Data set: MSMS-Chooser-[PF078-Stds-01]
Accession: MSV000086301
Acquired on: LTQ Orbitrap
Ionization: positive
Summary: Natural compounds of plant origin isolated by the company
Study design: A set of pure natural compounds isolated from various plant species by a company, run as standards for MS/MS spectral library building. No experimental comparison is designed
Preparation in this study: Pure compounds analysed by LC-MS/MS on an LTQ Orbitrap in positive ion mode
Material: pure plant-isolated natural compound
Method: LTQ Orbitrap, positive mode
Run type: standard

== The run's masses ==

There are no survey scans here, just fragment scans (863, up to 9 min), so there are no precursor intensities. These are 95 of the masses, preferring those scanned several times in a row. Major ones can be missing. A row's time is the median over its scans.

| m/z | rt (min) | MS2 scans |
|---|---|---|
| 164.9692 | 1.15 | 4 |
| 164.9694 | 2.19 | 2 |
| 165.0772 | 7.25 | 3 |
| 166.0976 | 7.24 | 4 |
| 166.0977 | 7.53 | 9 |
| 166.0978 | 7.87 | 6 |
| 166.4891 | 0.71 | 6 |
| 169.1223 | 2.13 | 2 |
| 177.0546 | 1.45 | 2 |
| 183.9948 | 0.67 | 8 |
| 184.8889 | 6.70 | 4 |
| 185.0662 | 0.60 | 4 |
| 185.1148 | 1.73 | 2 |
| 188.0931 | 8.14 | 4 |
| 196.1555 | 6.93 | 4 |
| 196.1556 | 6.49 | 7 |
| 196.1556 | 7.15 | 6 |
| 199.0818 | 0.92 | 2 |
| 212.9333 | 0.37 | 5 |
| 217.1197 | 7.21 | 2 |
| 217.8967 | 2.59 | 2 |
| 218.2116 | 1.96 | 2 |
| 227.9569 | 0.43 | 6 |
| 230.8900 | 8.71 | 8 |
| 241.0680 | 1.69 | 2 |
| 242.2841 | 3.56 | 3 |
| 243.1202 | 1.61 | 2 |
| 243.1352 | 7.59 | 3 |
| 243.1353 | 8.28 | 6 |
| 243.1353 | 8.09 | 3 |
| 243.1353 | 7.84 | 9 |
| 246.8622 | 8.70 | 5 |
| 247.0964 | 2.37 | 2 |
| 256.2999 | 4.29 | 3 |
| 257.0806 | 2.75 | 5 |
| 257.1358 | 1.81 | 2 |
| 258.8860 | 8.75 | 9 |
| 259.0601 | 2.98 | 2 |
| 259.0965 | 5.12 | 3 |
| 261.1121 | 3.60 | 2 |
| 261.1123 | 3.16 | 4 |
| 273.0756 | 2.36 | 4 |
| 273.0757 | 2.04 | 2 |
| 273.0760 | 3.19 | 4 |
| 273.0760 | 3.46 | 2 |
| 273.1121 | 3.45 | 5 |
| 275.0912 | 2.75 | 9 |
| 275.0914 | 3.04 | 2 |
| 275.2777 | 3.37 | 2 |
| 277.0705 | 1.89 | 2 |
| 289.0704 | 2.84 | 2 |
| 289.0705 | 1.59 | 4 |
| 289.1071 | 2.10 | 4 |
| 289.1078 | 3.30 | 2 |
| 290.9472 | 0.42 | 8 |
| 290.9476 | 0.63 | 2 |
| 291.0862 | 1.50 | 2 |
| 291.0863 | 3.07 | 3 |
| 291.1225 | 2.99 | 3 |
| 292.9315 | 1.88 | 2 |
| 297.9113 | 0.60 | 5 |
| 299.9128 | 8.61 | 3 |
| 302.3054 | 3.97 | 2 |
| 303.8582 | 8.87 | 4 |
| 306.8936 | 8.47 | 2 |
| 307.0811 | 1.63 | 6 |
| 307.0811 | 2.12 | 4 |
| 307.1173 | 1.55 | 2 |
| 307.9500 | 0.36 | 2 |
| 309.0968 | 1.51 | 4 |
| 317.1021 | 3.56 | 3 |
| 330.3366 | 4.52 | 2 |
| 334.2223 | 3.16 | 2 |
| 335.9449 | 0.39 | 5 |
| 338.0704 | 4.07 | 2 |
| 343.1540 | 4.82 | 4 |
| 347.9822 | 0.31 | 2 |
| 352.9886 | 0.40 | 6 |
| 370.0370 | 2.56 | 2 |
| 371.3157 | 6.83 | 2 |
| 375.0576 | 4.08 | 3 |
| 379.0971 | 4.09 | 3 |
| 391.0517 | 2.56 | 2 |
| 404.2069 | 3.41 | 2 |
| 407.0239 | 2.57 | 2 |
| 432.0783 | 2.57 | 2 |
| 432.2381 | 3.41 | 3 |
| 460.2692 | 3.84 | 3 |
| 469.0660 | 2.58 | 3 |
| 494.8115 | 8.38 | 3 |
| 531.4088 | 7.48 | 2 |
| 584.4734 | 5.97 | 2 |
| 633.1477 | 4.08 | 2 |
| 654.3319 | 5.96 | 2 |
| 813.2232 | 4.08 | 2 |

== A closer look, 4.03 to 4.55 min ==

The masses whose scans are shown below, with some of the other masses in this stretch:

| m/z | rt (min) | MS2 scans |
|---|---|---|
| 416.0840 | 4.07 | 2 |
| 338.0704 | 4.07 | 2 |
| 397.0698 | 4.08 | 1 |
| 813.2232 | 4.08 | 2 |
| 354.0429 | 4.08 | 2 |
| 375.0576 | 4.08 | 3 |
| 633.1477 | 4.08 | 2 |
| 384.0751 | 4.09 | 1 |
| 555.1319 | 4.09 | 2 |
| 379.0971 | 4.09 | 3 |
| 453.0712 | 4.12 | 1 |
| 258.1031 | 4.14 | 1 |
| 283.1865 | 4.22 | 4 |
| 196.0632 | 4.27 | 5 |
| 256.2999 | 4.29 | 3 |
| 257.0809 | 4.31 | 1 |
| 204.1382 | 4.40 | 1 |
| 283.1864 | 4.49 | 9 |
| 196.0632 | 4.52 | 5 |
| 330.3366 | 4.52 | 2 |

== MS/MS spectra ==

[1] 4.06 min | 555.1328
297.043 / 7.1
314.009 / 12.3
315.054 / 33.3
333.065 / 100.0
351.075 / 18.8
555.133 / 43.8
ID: Ranked ion formulas (unconfirmed): C22H28NaO15+ 0.37.

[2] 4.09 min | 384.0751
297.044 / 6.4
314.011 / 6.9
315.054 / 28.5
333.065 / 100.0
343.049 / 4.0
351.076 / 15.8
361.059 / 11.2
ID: Ranked ion formulas (unconfirmed): C16H18NO8S+ 0.56; C19H15ClN3O4+ 0.27; C10H19NNaO13+ 0.12. If right, neutral C16H17NO8S, [M+H]+. Assuming C16H18NO8S+: fragment formulas: 343.049 C14H15O8S+, 315.054 C13H15O7S+, 314.011 C15H8NO5S+, 297.044 C13H13O6S+.

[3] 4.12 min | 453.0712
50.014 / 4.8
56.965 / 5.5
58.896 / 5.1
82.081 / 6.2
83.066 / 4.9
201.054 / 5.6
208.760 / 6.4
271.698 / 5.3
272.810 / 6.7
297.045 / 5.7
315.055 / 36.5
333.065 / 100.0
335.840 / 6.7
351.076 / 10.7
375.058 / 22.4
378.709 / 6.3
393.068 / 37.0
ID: Ranked ion formulas (unconfirmed): C17H17N4O9S+ 0.15.

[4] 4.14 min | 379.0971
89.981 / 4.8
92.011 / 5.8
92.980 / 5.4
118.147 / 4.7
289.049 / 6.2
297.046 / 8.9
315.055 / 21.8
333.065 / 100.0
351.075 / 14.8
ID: Ranked ion formulas (unconfirmed): C17H19N2O6S+ 0.18.

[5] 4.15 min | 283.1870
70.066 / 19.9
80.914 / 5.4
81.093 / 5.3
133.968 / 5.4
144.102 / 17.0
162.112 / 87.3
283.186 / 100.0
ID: [M+H]+ of C11H26N2O6, probably Bis-tris propane, OCC(CO)(CO)NCCCNC(CO)(CO)CO. Likely class: Organonitrogen compounds.
Ranked candidates for C11H26N2O6 [M+H]+:
  Bis-tris propane, OCC(CO)(CO)NCCCNC(CO)(CO)CO: 72%
  other: 28%
Peaks:
  70.066 C4H8N+
  144.102 C7H14NO2+
  162.112 C7H16NO3+ (*CCCNC(CO)(CO)CO)
  283.186 C11H27N2O6+ precursor

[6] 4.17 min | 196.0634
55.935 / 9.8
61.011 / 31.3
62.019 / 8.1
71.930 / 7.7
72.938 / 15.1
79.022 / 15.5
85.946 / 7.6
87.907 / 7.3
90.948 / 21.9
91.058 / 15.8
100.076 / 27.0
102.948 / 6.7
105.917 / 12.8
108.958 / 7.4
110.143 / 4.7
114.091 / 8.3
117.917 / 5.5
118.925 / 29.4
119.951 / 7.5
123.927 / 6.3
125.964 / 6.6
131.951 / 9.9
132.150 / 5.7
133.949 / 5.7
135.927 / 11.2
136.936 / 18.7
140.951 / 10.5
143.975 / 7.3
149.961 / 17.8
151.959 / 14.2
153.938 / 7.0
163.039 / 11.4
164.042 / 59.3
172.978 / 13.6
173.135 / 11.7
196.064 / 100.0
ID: Ion formula probably C6H14NO4S+. Much of the strong signal is not assigned to this ion.

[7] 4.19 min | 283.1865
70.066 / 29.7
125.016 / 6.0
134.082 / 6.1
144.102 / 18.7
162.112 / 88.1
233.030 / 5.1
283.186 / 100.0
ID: [M+H]+ of C11H26N2O6, probably Bis-tris propane, OCC(CO)(CO)NCCCNC(CO)(CO)CO. Likely class: Organonitrogen compounds.
Ranked candidates for C11H26N2O6 [M+H]+:
  Bis-tris propane, OCC(CO)(CO)NCCCNC(CO)(CO)CO: 72%
  other: 28%
Peaks:
  70.066 C4H8N+
  134.082 C5H12NO3+ (*CNC(CO)(CO)CO)
  144.102 C7H14NO2+
  162.112 C7H16NO3+ (*CCCNC(CO)(CO)CO)
  283.186 C11H27N2O6+ precursor

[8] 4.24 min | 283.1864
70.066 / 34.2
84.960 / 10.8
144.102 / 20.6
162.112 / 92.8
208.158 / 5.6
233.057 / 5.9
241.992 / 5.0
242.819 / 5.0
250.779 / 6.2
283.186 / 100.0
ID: [M+H]+ of C11H26N2O6, probably Bis-tris propane, OCC(CO)(CO)NCCCNC(CO)(CO)CO. Likely class: Organonitrogen compounds.
Ranked candidates for C11H26N2O6 [M+H]+:
  Bis-tris propane, OCC(CO)(CO)NCCCNC(CO)(CO)CO: 71%
  other: 29%
Peaks:
  70.066 C4H8N+
  144.102 C7H14NO2+
  162.112 C7H16NO3+ (*CCCNC(CO)(CO)CO)
  283.186 C11H27N2O6+ precursor

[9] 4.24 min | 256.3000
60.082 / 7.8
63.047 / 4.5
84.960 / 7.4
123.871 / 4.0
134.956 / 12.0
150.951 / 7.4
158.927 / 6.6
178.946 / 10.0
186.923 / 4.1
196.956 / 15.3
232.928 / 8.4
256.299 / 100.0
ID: Ion formula C17H38N+; adduct and structure open.

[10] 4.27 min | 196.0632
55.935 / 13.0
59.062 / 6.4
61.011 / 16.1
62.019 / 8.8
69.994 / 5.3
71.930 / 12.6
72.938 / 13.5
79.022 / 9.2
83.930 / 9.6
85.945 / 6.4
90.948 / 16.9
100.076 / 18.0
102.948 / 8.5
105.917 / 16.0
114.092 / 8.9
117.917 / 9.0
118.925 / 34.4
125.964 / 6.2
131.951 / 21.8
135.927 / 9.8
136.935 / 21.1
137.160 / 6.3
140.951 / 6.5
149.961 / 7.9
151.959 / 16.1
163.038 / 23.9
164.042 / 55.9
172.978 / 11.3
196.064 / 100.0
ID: Ion formula probably C6H14NO4S+. This spectrum alone may not be enough to confirm it. Much of the strong signal is not assigned to this ion.

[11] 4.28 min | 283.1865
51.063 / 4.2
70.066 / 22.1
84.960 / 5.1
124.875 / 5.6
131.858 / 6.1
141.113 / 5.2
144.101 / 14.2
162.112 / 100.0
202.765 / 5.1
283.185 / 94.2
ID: [M+H]+ of C11H26N2O6, probably Bis-tris propane, OCC(CO)(CO)NCCCNC(CO)(CO)CO. Likely class: Organonitrogen compounds.
Ranked candidates for C11H26N2O6 [M+H]+:
  Bis-tris propane, OCC(CO)(CO)NCCCNC(CO)(CO)CO: 72%
  other: 28%
Peaks:
  70.066 C4H8N+
  144.101 C7H14NO2+
  162.112 C7H16NO3+ (*CCCNC(CO)(CO)CO)
  283.185 C11H27N2O6+ precursor

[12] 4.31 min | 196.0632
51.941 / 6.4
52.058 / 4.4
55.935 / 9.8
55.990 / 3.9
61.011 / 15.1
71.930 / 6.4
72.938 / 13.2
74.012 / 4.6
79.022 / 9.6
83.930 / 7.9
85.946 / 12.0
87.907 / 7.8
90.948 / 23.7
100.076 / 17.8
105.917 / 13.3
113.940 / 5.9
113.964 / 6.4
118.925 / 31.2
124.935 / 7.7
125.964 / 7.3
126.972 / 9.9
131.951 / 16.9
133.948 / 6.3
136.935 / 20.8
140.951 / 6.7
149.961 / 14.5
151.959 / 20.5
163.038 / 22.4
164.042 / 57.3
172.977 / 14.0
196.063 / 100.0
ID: Ion formula probably C6H14NO4S+. A better scan would help confirm this. Much of the strong signal is not assigned to this ion.

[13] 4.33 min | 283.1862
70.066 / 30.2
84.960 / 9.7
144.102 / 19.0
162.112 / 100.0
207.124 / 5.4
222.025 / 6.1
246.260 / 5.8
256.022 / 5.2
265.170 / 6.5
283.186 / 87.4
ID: [M+H]+ of C11H26N2O6, probably Bis-tris propane, OCC(CO)(CO)NCCCNC(CO)(CO)CO. Likely class: Organonitrogen compounds.
Ranked candidates for C11H26N2O6 [M+H]+:
  Bis-tris propane, OCC(CO)(CO)NCCCNC(CO)(CO)CO: 71%
  other: 29%
Peaks:
  70.066 C4H8N+
  144.102 C7H14NO2+
  162.112 C7H16NO3+ (*CCCNC(CO)(CO)CO)
  283.186 C11H27N2O6+ precursor

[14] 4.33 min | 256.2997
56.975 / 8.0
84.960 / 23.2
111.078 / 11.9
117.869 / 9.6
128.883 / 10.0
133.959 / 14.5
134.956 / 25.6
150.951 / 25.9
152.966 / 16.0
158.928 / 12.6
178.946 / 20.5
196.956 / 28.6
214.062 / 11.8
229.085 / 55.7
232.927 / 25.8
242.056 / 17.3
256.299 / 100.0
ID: Ion formula probably C17H38N+. A better scan would help confirm this. Much of the strong signal is not assigned to this ion.

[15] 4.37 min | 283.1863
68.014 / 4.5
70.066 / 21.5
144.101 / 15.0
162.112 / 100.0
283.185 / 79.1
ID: [M+H]+ of C11H26N2O6, probably Bis-tris propane, OCC(CO)(CO)NCCCNC(CO)(CO)CO. Likely class: Organonitrogen compounds.
Ranked candidates for C11H26N2O6 [M+H]+:
  Bis-tris propane, OCC(CO)(CO)NCCCNC(CO)(CO)CO: 73%
  other: 27%
Peaks:
  68.014 C3H2NO+
  70.066 C4H8N+
  144.101 C7H14NO2+
  162.112 C7H16NO3+ (*CCCNC(CO)(CO)CO)
  283.185 C11H27N2O6+ precursor

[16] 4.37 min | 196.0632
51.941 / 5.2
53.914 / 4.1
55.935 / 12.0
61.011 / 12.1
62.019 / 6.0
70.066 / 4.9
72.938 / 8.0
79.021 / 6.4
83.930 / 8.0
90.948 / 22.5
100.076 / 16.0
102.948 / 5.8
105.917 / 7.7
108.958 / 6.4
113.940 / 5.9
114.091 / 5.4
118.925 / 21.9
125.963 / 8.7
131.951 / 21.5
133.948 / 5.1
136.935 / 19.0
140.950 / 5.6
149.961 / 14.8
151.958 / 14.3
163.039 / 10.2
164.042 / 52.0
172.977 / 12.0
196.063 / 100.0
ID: Ion formula probably C6H14NO4S+. A better scan would help confirm this. Much of the strong signal is not assigned to this ion.

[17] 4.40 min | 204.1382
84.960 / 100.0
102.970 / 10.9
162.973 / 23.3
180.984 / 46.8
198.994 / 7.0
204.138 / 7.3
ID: Likely inorganic or metal-containing ion.

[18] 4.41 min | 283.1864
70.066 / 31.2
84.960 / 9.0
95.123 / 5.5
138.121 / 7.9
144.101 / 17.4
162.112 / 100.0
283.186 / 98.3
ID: [M+H]+ of C11H26N2O6, probably Bis-tris propane, OCC(CO)(CO)NCCCNC(CO)(CO)CO. Likely class: Organonitrogen compounds.
Ranked candidates for C11H26N2O6 [M+H]+:
  Bis-tris propane, OCC(CO)(CO)NCCCNC(CO)(CO)CO: 72%
  other: 28%
Peaks:
  70.066 C4H8N+
  144.101 C7H14NO2+
  162.112 C7H16NO3+ (*CCCNC(CO)(CO)CO)
  283.186 C11H27N2O6+ precursor

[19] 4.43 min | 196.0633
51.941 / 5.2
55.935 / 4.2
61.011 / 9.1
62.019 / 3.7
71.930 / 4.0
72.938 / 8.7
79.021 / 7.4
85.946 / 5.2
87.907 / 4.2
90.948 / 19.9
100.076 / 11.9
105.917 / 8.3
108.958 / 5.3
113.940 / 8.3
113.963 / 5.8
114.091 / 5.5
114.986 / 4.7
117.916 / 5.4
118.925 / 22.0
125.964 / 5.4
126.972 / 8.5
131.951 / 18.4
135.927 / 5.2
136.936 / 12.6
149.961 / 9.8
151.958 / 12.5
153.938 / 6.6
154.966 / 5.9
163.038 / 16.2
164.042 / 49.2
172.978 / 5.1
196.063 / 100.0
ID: Ion formula probably C6H14NO4S+. A better scan would help confirm this. Much of the strong signal is not assigned to this ion.

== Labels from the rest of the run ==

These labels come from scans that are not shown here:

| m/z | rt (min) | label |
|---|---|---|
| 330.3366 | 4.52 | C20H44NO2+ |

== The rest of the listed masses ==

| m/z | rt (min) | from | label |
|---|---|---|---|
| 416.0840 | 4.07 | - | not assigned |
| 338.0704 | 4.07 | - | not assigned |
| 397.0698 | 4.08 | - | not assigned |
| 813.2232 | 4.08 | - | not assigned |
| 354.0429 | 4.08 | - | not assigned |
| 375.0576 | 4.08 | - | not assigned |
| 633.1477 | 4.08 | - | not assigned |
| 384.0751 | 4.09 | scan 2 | not assigned |
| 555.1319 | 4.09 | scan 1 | not assigned |
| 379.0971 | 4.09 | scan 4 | not assigned |
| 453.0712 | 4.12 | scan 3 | not assigned |
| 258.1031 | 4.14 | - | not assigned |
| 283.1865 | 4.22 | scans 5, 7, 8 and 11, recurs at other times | likely Bis-tris propane, C11H26N2O6 [M+H]+, usually a lab contaminant (perhaps background, or a peak's tail) |
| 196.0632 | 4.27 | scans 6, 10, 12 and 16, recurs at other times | tentatively C6H14NO4S+ (the spectrum may be mixed) (perhaps background, or a peak's tail) |
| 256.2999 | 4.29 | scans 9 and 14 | probably C17H38N+ |
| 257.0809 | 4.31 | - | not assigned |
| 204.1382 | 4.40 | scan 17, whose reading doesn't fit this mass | not assigned |
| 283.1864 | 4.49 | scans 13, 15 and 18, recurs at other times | likely Bis-tris propane, C11H26N2O6 [M+H]+, usually a lab contaminant (perhaps background, or a peak's tail) |
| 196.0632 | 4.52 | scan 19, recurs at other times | tentatively C6H14NO4S+ (the spectrum may be mixed) (perhaps background, or a peak's tail) |